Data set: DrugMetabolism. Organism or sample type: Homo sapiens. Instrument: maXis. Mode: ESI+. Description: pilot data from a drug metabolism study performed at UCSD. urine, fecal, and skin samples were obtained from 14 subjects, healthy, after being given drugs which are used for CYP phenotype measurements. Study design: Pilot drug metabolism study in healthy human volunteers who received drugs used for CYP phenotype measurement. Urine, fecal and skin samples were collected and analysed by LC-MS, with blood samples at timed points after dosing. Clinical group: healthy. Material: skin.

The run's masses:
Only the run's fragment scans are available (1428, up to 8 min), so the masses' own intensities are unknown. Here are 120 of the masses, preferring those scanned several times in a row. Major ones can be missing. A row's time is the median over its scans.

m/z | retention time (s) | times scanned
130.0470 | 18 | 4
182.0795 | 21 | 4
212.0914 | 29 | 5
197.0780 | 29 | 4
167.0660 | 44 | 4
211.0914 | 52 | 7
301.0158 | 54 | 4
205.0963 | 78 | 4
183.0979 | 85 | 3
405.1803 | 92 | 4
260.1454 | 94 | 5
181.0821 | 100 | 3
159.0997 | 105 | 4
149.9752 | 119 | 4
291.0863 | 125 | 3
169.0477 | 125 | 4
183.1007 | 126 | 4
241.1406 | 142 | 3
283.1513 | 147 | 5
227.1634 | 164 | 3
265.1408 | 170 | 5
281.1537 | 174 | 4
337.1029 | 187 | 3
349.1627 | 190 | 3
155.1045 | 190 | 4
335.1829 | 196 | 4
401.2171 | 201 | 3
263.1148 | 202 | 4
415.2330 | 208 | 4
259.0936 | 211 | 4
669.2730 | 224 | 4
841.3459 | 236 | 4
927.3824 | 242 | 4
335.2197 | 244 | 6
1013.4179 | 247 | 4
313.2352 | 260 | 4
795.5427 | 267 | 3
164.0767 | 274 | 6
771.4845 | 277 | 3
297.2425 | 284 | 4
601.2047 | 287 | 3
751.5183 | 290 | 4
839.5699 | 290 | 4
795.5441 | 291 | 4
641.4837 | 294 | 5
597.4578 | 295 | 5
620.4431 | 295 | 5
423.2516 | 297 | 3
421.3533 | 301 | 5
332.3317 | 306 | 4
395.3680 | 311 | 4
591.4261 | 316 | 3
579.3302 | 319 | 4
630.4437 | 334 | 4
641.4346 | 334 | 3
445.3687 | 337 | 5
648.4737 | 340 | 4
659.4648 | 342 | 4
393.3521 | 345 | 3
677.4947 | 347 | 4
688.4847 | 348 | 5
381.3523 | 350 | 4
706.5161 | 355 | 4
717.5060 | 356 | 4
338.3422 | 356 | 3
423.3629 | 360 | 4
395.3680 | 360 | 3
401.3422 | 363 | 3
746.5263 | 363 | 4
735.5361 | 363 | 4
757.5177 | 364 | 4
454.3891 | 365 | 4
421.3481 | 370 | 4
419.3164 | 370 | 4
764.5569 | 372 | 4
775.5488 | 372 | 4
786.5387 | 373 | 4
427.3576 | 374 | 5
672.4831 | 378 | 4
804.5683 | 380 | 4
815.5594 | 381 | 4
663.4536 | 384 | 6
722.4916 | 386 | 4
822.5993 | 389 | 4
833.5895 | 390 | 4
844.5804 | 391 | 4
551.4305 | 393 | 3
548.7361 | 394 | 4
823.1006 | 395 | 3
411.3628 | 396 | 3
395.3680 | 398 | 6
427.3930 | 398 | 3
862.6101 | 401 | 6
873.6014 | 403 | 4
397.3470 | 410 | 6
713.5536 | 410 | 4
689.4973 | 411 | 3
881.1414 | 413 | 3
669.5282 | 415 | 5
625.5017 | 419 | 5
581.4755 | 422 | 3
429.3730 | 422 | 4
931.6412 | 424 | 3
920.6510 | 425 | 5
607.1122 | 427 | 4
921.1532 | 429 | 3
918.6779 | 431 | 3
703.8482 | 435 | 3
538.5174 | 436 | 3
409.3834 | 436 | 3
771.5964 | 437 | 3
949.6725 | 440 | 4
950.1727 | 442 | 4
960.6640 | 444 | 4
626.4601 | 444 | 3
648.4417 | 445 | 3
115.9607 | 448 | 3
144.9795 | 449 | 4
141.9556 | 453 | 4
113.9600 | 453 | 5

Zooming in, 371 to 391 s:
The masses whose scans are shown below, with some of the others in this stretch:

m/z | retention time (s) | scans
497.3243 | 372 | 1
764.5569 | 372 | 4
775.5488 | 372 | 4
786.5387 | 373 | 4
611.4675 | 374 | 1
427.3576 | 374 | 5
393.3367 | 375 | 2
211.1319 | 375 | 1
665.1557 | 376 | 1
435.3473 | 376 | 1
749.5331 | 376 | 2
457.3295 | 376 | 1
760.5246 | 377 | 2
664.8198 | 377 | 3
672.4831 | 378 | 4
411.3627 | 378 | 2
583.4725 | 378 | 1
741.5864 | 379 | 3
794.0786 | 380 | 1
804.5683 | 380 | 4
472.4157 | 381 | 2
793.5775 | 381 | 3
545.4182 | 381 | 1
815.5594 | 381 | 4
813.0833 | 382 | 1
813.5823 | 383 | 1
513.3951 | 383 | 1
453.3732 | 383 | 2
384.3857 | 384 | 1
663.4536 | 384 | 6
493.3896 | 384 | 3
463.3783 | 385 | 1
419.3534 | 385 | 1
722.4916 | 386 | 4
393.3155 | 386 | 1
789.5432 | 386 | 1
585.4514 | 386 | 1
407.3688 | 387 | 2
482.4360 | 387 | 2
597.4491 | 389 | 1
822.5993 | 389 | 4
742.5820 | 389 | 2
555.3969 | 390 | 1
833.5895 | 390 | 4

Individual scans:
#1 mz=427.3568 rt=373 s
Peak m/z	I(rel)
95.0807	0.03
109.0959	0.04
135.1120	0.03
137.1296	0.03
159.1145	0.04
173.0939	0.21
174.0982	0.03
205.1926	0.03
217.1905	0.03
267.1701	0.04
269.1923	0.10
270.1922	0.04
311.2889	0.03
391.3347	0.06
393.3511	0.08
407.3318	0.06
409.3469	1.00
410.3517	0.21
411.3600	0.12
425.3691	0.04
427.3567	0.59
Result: Tentative composition C29H47O2+.
Annotated peaks: 427.3567 = C29H47O2+ precursor; 409.3469 = C29H45O+ (H2O lost); 391.3347 = C29H43+ (2 H2O lost); 173.0939 = C12H13O+

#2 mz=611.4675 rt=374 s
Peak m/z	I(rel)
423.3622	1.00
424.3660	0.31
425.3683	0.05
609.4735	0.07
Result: Ion C39H63O5+, likely [M+H]+ of C39H62O5; structure open.
Annotated peaks: 423.3622 = C30H47O+

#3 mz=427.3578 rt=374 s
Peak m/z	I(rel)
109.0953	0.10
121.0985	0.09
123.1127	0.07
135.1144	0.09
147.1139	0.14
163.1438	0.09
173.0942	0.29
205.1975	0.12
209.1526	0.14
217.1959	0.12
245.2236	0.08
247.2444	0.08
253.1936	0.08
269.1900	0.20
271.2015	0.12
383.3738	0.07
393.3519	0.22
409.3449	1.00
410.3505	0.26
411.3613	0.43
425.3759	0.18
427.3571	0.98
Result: Tentative composition C29H47O2+.
Annotated peaks: 427.3571 = C29H47O2+ precursor; 409.3449 = C29H45O+ (H2O lost); 269.1900 = C19H25O+; 253.1936 = C19H25+; 245.2236 = C18H29+; 217.1959 = C16H25+; 209.1526 = C13H21O2+; 173.0942 = C12H13O+

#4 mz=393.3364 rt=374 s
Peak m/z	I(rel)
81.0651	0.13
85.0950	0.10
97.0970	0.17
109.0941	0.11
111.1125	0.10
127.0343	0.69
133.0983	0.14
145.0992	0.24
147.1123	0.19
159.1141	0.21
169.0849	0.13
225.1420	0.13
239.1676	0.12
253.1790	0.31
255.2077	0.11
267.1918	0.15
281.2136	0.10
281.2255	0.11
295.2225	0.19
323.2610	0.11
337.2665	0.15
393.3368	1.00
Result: No confident formula. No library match.

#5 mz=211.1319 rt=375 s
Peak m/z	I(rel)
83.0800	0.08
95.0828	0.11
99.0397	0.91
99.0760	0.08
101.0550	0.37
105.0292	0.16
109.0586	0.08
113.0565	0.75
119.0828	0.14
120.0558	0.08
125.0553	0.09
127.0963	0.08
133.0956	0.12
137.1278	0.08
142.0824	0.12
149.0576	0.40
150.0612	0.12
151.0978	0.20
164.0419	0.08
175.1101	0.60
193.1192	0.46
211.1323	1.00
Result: Ion formula C12H19O3+; adduct and structure open. A better scan would help confirm this. Some main peaks are unassigned, so the spectrum may be mixed.

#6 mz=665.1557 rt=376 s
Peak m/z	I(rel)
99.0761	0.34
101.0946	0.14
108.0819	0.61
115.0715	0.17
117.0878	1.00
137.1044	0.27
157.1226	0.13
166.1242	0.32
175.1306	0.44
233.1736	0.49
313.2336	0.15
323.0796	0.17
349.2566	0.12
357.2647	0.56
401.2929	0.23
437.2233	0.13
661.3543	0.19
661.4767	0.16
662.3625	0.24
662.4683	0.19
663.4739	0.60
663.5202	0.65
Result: Low-mass fragments fit 108.0819 C7H10N+. No confident formula. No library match.

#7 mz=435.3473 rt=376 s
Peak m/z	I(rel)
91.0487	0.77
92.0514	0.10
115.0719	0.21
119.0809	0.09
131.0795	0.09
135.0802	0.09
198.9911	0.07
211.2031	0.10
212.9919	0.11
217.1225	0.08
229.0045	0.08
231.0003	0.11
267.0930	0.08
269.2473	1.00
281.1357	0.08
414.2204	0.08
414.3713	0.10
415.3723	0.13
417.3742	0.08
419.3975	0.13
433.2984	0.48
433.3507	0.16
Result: Tentative composition C27H47O4+. Some main peaks are unassigned, so the spectrum may be mixed.

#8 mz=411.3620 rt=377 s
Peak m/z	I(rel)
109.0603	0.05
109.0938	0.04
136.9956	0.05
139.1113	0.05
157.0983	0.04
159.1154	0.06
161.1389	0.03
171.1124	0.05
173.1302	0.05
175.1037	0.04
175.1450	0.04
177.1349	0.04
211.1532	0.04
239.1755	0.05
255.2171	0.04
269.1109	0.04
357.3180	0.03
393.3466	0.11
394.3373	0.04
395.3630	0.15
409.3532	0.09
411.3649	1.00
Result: Tentative composition C29H47O+. A better scan would help confirm this.

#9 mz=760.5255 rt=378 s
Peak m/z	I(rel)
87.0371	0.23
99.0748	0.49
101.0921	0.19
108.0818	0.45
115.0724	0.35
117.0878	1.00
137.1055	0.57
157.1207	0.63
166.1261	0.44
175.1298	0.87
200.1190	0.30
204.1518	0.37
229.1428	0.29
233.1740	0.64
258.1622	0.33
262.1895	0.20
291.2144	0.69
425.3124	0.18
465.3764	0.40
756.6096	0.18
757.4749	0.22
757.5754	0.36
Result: Tentative composition C42H76NNaO7P+. Another ion of the same compound would help confirm this.

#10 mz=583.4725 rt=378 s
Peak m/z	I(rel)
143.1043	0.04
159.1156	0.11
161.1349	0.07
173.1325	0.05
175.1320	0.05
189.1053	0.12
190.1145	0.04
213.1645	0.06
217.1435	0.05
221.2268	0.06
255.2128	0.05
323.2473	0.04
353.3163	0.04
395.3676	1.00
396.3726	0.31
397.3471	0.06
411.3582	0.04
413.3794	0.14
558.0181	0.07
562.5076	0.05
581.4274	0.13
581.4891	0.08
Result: Tentative composition C38H63O4+. A better scan would help confirm this.
Annotated peaks: 413.3794 = C29H49O+; 411.3582 = C29H47O+; 397.3471 = C28H45O+; 395.3676 = C29H47+; 353.3163 = C26H41+; 221.2268 = C16H29+; 217.1435 = C11H21O4+; 213.1645 = C16H21+; 175.1320 = C9H19O3+; 173.1325 = C13H17+; 159.1156 = C12H15+

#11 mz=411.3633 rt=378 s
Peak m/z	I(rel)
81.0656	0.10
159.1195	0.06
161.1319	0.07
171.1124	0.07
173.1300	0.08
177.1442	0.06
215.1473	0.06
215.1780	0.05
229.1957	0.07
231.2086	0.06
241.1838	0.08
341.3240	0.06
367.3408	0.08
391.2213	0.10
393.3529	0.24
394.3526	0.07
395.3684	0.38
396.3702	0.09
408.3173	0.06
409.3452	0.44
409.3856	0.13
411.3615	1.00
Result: Tentative composition C29H47O+. A better scan would help confirm this.

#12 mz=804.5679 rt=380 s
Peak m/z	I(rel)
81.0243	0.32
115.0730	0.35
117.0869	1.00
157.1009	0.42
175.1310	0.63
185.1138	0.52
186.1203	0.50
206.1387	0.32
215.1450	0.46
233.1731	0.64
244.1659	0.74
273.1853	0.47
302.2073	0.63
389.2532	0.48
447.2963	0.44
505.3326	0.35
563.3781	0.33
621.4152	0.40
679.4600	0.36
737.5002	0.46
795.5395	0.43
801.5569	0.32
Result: Tentative composition C45H79N3O7P+. Another ion of the same compound would help confirm this.
Annotated peaks: 737.5002 = C44H70N2O5P+; 679.4600 = C39H68O7P+; 505.3326 = C25H50N2O6P+; 273.1853 = C18H25O2+; 233.1731 = C12H25O4+; 175.1310 = C9H19O3+; 157.1009 = C12H13+

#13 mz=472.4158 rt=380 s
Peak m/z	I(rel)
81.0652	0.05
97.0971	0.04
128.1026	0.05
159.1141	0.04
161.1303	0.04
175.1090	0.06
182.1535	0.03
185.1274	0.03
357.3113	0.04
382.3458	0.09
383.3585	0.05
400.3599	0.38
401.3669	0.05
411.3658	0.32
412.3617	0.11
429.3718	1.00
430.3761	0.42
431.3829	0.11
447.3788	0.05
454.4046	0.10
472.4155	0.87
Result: Best formula C31H53NO2 as [M+H]+; not identified further.
Annotated peaks: 472.4155 = C31H54NO2+ precursor; 454.4046 = C31H52NO+ (H2O lost); 431.3829 = C29H51O2+ (C2H3N lost); 429.3718 = C29H49O2+ (C2H5N lost); 400.3599 = C27H46NO+ (C4H8O lost); 382.3458 = C27H44N+ (C4H10O2 lost); 357.3113 = C25H41O+

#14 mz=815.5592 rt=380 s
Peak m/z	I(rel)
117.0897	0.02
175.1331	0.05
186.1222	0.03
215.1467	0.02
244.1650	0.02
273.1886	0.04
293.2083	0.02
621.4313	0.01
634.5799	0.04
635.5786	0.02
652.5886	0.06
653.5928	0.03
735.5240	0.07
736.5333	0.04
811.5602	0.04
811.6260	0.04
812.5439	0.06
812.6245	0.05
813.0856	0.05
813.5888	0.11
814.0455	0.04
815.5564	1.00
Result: Tentative composition C46H81NaO8P+. Another ion of the same compound would help confirm this.

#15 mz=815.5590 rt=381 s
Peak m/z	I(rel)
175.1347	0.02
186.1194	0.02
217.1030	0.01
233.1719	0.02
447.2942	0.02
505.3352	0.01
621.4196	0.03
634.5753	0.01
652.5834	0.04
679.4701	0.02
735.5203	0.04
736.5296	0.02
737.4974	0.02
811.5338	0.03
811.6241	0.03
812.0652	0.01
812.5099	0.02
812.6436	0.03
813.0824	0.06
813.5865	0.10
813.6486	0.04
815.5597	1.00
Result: Tentative composition C46H81NaO8P+. Another ion of the same compound would help confirm this.

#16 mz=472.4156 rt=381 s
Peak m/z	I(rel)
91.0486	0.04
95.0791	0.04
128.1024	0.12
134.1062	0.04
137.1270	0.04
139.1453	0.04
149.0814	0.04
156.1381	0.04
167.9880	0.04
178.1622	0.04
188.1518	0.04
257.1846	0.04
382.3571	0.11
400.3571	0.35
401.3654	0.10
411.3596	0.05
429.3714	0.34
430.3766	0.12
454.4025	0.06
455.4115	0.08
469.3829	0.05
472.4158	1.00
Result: Losses from the precursor: H2O to 454.4025. Formula candidates: C31H54NO2+, score 0.86. If right, neutral C31H53NO2, [M+H]+. Under C31H54NO2+: peaks explained: 454.4025 C31H52NO+, 429.3714 C29H49O2+, 411.3596 C29H47O+, 400.3571 C27H46NO+, 156.1381 C9H18NO+. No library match.

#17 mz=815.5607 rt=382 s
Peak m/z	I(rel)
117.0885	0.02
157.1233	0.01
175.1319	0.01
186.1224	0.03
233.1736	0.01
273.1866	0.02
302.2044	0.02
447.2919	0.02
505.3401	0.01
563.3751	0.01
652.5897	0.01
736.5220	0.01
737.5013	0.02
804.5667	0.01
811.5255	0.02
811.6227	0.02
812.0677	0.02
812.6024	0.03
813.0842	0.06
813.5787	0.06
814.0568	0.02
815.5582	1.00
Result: Tentative composition C46H81NaO8P+. Another ion of the same compound would help confirm this.

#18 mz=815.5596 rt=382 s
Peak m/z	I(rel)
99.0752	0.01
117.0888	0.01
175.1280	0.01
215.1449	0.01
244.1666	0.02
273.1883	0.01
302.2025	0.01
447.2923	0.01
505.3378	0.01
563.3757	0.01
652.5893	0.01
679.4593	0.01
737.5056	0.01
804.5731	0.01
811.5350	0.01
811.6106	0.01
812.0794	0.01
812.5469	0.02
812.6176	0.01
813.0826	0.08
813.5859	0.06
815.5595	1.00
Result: Tentative composition C46H81NaO8P+. Another ion of the same compound would help confirm this.

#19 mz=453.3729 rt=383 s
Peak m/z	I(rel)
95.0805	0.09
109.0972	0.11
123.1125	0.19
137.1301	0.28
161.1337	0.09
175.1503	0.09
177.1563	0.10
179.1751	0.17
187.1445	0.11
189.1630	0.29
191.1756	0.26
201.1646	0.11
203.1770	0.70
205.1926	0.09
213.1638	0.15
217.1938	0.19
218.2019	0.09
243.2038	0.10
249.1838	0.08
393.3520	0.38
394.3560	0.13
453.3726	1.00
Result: Ion formula C31H49O2+; adduct and structure open.
Annotated peaks: 453.3726 = C31H49O2+ precursor; 393.3520 = C29H45+ (C2H4O2 lost); 249.1838 = C16H25O2+; 217.1938 = C16H25+; 213.1638 = C16H21+; 205.1926 = C15H25+; 203.1770 = C15H23+; 201.1646 = C15H21+; 189.1630 = C14H21+

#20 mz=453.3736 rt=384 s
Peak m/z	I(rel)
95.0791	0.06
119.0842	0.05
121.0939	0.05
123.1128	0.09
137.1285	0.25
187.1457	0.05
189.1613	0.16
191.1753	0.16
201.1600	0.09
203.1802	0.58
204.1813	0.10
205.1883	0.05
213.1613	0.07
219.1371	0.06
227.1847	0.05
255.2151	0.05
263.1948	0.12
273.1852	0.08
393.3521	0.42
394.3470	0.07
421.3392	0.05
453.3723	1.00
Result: Ion formula C31H49O2+; adduct and structure open.
Annotated peaks: 453.3723 = C31H49O2+ precursor; 393.3521 = C29H45+ (C2H4O2 lost); 273.1852 = C18H25O2+; 219.1371 = C14H19O2+; 213.1613 = C16H21+; 203.1802 = C15H23+; 189.1613 = C14H21+; 187.1457 = C14H19+; 119.0842 = C9H11+
Ranked candidates for C31H48O2 [M+H]+: COC(=O)C12CCC(C)(C)CC1C1=CCC3C4(C)CCC(=C(C)C)C4CCC3(C)C1(C)CC2 (18%); COC(=O)C12CCC(C)(C)CC1C1=CCC3C4(C)CC=CC(C)(C)C4CCC3(C)C1(C)CC2 (15%); COC(=O)C12CCC(C)(C)CC1C1=CCC3C4(C)CCC(C)C(C)=C4CCC3(C)C1(C)CC2 (9%); COC(=O)C12CCC(C)(C)CC1C1=CCC3C4(C)CC=C(C(C)C)C4CCC3(C)C1(C)CC2 (5%); COC(=O)C12CCC(C)(C)CC1C1=CCC3C4(C)CCC(C)=C(C)C4CCC3(C)C1(C)CC2 (3%); other (50%)

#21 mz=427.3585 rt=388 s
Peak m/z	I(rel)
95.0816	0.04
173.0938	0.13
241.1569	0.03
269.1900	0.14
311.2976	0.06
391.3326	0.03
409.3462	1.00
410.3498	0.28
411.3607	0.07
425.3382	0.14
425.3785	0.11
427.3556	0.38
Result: Tentative composition C29H47O2+.
Annotated peaks: 427.3556 = C29H47O2+ precursor; 409.3462 = C29H45O+ (H2O lost); 269.1900 = C19H25O+; 173.0938 = C12H13O+

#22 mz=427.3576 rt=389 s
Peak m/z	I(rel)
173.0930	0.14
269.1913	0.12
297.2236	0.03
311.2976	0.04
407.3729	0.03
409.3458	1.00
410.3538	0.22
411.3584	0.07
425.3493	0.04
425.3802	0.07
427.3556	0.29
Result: Ion C29H47O2+, likely [M+H]+ of C29H46O2; structure open.
Annotated peaks: 409.3458 = C29H45O+ (H2O lost); 269.1913 = C19H25O+

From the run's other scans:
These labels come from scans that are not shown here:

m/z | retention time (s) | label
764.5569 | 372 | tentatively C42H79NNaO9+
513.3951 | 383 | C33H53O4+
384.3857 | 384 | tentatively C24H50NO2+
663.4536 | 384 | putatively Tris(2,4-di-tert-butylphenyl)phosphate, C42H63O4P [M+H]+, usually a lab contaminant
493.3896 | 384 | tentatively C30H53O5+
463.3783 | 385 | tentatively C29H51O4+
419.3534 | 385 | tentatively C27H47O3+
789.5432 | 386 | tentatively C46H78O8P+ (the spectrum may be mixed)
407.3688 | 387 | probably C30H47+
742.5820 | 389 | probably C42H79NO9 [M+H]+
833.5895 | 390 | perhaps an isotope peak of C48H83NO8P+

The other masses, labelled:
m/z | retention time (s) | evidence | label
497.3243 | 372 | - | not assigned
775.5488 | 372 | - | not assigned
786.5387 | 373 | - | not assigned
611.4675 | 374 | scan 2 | probably C39H62O5 [M+H]+
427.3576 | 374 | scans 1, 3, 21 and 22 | probably C29H46O2 [M+H]+
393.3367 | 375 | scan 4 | not assigned
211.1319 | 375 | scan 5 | probably C12H19O3+ (the spectrum may be mixed)
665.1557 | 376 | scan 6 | not assigned
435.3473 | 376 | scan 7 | tentatively C27H47O4+ (the spectrum may be mixed)
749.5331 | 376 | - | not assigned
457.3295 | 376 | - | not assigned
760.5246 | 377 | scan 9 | tentatively C42H76NNaO7P+
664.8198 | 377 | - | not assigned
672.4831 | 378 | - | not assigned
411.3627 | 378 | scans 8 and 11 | tentatively C29H47O+
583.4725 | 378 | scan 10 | tentatively C38H63O4+
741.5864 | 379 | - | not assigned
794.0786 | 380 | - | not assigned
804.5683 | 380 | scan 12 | tentatively C45H79N3O7P+
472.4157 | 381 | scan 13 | probably C31H53NO2 [M+H]+
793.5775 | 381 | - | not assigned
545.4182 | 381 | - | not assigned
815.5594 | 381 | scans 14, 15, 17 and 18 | tentatively C46H81NaO8P+
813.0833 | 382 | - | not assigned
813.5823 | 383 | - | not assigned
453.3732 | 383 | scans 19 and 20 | C31H49O2+
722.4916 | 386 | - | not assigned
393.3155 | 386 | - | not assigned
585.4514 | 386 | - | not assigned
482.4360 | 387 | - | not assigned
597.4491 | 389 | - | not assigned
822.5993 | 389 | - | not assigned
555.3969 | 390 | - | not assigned